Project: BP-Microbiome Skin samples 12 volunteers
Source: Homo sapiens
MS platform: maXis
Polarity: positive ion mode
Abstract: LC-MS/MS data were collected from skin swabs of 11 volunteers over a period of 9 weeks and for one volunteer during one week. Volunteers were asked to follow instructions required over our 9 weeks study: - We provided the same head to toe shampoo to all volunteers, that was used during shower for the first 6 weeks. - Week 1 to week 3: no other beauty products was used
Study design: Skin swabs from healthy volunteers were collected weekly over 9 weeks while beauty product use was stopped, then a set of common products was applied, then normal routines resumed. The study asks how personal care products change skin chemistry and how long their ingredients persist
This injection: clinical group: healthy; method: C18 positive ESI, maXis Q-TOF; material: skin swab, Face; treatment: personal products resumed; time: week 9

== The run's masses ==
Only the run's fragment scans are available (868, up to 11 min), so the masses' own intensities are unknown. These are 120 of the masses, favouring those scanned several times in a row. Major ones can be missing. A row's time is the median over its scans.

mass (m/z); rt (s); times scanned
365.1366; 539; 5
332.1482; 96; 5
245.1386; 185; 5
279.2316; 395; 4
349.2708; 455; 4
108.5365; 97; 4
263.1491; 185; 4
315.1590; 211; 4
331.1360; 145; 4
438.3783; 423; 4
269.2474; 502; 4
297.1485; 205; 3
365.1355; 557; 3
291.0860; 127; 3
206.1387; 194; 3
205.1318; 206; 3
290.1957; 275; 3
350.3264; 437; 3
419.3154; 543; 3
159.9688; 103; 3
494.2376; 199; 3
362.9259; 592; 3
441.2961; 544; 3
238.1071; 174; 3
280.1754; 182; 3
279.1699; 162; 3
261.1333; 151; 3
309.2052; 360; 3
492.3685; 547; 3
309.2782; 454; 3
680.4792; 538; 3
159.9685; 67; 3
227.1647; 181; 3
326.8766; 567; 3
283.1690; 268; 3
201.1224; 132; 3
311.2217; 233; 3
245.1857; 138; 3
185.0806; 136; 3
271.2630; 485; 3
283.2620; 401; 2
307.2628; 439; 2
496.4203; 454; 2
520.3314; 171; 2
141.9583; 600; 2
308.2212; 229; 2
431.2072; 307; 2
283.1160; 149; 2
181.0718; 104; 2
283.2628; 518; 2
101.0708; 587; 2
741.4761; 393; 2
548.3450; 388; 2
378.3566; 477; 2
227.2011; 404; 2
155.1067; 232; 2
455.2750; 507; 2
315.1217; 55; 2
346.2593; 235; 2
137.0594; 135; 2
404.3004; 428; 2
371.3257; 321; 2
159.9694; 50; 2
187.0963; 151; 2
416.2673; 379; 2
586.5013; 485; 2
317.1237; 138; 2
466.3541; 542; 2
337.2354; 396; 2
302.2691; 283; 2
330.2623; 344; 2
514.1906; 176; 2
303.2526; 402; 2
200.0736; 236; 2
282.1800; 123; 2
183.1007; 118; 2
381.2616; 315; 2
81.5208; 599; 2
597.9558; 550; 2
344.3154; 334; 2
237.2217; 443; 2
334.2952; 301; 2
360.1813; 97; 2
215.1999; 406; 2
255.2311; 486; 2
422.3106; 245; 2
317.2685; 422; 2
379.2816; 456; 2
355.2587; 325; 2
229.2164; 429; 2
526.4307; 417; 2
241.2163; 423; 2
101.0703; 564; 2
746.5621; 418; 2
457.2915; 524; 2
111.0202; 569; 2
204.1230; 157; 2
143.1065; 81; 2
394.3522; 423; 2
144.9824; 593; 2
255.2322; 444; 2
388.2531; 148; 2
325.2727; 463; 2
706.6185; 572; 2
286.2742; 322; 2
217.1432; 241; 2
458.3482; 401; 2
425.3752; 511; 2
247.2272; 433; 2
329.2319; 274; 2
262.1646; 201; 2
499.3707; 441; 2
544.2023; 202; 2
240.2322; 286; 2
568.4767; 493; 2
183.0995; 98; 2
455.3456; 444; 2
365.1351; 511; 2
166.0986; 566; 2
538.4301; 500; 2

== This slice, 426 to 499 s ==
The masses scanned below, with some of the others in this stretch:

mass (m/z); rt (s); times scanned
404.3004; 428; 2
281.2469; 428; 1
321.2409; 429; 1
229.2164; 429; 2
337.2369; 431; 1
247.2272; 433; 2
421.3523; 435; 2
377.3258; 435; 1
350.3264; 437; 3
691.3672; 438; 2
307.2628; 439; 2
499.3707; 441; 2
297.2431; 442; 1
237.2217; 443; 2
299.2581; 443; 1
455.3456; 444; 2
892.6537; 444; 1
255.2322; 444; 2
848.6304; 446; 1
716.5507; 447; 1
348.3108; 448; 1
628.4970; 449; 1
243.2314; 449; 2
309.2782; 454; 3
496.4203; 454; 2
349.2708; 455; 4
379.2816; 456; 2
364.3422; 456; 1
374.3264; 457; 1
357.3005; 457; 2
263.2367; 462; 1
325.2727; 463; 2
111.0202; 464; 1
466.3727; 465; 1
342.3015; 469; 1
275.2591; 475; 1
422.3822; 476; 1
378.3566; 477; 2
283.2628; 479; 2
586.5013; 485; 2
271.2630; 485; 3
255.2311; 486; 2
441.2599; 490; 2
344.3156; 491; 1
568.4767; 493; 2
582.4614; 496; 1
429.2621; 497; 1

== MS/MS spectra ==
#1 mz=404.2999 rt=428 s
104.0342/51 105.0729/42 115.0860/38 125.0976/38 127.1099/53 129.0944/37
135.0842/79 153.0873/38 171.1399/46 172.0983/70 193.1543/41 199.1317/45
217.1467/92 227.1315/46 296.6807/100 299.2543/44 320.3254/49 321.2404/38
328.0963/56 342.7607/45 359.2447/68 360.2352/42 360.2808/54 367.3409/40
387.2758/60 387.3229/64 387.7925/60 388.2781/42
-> By mass alone: 115.0860 C5H11N2O+, 104.0342 C3H6NO3+.

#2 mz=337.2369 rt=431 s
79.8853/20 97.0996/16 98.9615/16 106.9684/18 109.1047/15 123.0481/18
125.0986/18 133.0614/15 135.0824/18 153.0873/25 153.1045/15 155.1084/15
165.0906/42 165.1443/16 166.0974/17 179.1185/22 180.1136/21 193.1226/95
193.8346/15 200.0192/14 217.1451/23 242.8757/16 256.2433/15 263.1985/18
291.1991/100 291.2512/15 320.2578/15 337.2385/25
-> Best ion formula, uncertain: C20H33O4+. Some main peaks are unassigned, so the spectrum may be mixed.

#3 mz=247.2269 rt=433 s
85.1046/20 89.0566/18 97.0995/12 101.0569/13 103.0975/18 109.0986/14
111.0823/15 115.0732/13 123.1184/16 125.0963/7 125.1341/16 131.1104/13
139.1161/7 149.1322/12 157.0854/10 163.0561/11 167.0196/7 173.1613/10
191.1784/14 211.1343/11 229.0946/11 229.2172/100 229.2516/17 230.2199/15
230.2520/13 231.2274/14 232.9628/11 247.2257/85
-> Precursor loses H2O to 229.2172. Best ion formula, uncertain: C14H31O3+. Some main peaks are unassigned, so the spectrum may be mixed.

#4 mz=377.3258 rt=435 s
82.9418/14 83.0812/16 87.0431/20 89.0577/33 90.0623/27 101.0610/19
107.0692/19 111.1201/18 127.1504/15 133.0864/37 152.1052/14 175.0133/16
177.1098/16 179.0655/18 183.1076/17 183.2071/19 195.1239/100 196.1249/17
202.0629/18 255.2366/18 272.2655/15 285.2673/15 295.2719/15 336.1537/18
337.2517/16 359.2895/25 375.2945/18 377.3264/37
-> C21H45O5+; most likely C21H44O5 as [M+H]+. No structure assigned. Some main peaks are unassigned, so the spectrum may be mixed.

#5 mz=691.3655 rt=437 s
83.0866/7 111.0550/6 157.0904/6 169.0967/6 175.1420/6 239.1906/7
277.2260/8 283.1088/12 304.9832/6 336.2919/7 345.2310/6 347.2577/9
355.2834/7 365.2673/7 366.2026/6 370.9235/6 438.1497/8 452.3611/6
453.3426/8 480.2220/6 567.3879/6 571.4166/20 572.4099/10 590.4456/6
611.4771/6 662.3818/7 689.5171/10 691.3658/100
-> By mass alone: 111.0550 C5H7N2O+, 83.0866 C6H11+.

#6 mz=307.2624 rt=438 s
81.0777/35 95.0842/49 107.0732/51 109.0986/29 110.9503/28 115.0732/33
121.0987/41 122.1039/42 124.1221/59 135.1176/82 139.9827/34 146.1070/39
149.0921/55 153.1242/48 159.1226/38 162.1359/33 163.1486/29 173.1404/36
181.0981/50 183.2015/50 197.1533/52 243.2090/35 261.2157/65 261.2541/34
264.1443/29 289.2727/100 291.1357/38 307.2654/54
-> Best ion formula, uncertain: C20H35O2+. Some main peaks are unassigned, so the spectrum may be mixed.

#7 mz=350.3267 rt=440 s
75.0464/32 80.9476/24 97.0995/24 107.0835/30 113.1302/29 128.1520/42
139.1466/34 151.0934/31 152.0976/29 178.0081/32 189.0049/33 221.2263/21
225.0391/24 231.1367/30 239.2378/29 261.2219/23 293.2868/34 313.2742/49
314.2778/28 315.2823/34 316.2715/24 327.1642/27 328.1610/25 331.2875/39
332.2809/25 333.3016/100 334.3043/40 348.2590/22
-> Precursor loses NH3 to 333.3016. Best ion formula, uncertain: C19H44NO4+. A better scan would help confirm this. Some main peaks are unassigned, so the spectrum may be mixed.

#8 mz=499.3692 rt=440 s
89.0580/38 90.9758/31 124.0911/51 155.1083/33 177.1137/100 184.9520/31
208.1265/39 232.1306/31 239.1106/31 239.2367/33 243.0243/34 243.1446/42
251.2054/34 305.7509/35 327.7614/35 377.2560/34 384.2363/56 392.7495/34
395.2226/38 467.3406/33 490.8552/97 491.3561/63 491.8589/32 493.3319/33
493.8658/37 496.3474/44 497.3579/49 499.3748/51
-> Precursor loses CH4O to 467.3406.

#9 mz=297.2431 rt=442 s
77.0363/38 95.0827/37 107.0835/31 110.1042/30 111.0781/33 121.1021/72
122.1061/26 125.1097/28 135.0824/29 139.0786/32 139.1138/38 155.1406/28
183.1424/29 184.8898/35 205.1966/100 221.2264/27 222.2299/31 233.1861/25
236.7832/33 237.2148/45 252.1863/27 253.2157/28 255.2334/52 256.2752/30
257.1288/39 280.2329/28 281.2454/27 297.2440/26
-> Precursor loses C2H2O to 255.2334. The ion is C18H33O3+. Some main peaks are unassigned, so the spectrum may be mixed.

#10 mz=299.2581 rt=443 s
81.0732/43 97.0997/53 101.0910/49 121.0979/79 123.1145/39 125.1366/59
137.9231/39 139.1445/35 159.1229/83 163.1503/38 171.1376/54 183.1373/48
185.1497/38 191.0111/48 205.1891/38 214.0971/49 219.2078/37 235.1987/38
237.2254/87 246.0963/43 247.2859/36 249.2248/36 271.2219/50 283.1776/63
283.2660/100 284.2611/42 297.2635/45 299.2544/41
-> Best ion formula, uncertain: C18H35O3+. Some main peaks are unassigned, so the spectrum may be mixed.

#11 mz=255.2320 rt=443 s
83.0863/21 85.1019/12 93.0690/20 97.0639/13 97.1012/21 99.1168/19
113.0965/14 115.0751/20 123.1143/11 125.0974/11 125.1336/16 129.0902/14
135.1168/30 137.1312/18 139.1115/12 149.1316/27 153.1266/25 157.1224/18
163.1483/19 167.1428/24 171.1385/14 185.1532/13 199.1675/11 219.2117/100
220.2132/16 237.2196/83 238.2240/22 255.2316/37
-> Level 3: C16H30O2 | [M+H]+ | FA 16:1 or isomer. The chain is known only by its carbons and double bonds.

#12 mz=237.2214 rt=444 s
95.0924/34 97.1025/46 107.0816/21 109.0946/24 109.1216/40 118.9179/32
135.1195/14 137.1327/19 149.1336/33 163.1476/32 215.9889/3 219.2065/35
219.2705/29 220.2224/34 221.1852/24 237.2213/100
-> Comes out with scan 11, and together they fit one molecule, C16H30O2, as [M+H]+ there and [M+H-H2O]+ here. So this ion is probably C16H29O+.

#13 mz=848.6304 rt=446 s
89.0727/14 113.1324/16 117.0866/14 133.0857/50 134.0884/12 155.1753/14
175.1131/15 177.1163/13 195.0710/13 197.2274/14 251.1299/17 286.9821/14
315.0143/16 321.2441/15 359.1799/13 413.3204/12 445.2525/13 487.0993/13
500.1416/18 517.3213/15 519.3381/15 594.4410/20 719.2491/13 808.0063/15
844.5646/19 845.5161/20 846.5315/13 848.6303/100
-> Best ion formula, uncertain: C42H90NO15+. This spectrum alone may not be enough to confirm it.

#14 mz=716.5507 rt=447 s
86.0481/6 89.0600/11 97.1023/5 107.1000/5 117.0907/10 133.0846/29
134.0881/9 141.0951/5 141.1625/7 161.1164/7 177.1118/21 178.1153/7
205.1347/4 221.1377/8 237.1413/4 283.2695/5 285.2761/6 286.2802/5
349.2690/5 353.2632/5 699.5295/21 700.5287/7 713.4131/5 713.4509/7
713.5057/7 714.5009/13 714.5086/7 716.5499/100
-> Best ion formula, uncertain: C36H78NO12+.

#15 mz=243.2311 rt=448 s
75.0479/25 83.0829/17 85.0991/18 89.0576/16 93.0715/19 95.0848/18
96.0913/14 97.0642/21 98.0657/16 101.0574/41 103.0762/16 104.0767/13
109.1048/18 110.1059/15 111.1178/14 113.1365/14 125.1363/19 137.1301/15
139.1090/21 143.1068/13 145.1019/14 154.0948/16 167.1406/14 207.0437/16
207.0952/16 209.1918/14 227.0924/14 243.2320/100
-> Best ion formula, uncertain: C15H31O2+. Some main peaks are unassigned, so the spectrum may be mixed.

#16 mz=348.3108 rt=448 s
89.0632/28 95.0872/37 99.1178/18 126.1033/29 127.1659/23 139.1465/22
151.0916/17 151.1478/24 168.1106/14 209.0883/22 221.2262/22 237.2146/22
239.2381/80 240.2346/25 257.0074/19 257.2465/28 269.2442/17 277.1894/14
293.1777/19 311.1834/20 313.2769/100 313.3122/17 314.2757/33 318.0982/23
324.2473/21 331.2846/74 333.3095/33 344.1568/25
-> Precursor loses NH3 to 331.2846, C3H9NO2 to 257.2465. The ion is C19H42NO4+.

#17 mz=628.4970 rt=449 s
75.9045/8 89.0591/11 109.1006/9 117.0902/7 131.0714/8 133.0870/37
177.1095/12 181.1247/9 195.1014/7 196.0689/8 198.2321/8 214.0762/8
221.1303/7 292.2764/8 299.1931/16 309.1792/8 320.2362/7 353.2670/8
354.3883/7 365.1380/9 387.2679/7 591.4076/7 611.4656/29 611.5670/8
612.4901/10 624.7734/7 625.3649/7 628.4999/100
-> Precursor loses NH3 to 611.4656. Best ion formula, uncertain: C32H70NO10+. A better scan would help confirm this.

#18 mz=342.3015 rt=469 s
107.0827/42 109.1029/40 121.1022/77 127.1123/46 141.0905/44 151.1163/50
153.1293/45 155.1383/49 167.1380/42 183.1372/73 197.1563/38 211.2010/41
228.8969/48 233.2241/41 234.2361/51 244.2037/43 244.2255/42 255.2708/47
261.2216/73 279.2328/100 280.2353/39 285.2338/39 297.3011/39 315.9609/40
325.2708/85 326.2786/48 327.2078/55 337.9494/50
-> Fragments: 325.2708 C20H37O3+, 279.2328 C18H31O2+, 183.1372 C11H19O2+, 121.1022 C9H13+. Best ion formula, uncertain: C20H40NO3+.

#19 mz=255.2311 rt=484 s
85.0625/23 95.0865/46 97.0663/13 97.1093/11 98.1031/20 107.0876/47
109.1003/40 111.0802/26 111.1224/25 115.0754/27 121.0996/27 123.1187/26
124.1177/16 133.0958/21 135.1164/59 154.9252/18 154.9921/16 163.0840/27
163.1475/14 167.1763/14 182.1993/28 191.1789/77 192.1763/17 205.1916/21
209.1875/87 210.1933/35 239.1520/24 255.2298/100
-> Precursor loses C2H6O to 209.1875. The ion is C16H31O2+. Some main peaks are unassigned, so the spectrum may be mixed.

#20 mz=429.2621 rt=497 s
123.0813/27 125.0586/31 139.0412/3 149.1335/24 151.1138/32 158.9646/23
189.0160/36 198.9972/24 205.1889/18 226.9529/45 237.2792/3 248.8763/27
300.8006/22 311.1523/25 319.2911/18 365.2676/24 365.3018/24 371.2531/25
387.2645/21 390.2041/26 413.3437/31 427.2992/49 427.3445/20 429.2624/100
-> By mass alone: 149.1335 C11H17+, 123.0813 C8H11O+.

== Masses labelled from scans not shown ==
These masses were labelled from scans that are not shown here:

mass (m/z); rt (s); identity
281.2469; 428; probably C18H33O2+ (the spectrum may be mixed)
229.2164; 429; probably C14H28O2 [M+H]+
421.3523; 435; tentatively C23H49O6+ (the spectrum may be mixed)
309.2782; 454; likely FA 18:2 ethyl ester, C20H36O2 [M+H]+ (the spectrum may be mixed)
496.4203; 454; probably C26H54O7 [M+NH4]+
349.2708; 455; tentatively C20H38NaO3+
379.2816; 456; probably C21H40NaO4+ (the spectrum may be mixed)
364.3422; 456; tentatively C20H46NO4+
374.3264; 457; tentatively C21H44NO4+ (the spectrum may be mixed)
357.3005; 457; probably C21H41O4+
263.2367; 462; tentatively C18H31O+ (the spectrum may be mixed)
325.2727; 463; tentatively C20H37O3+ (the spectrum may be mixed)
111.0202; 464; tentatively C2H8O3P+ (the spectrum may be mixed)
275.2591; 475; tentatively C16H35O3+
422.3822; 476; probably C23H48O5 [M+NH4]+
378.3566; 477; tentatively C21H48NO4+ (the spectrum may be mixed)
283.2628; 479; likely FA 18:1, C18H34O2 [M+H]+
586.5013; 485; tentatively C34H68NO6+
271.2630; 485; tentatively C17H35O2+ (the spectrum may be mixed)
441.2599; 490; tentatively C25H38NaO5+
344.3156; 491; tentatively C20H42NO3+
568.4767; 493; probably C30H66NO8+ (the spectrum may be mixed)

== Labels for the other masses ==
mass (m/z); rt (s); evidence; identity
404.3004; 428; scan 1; no label
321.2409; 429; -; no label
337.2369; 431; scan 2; tentatively C20H33O4+ (the spectrum may be mixed)
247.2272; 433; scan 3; tentatively C14H31O3+ (the spectrum may be mixed)
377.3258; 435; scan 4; probably C21H44O5 [M+H]+ (the spectrum may be mixed)
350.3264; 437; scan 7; tentatively C19H44NO4+ (the spectrum may be mixed), in a PEG-type series, so probably a contaminant
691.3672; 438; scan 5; no label
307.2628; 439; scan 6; tentatively C20H35O2+ (the spectrum may be mixed)
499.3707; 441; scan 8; no label
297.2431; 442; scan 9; probably C18H33O3+ (the spectrum may be mixed)
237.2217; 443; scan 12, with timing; probably [M+H-H2O]+ of the molecule that gives 255.2322 (tentatively FA 16:1 or an isomer)
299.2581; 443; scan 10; tentatively C18H35O3+ (the spectrum may be mixed)
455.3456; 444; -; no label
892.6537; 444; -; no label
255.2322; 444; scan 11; tentatively FA 16:1 or an isomer, C16H30O2 [M+H]+
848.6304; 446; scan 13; tentatively C42H90NO15+
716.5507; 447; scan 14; tentatively C36H78NO12+
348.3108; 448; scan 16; probably C19H42NO4+
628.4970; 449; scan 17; tentatively C32H70NO10+
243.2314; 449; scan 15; tentatively C15H31O2+ (the spectrum may be mixed)
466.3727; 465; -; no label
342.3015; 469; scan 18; tentatively C20H40NO3+
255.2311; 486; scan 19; probably C16H31O2+ (the spectrum may be mixed)
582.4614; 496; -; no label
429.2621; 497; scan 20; no label

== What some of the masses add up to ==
- At 444 s, 2 masses probably come from one molecule, tentatively FA 16:1 or an isomer (C16H30O2): 255.2322 [M+H]+ and 237.2217 [M+H-H2O]+.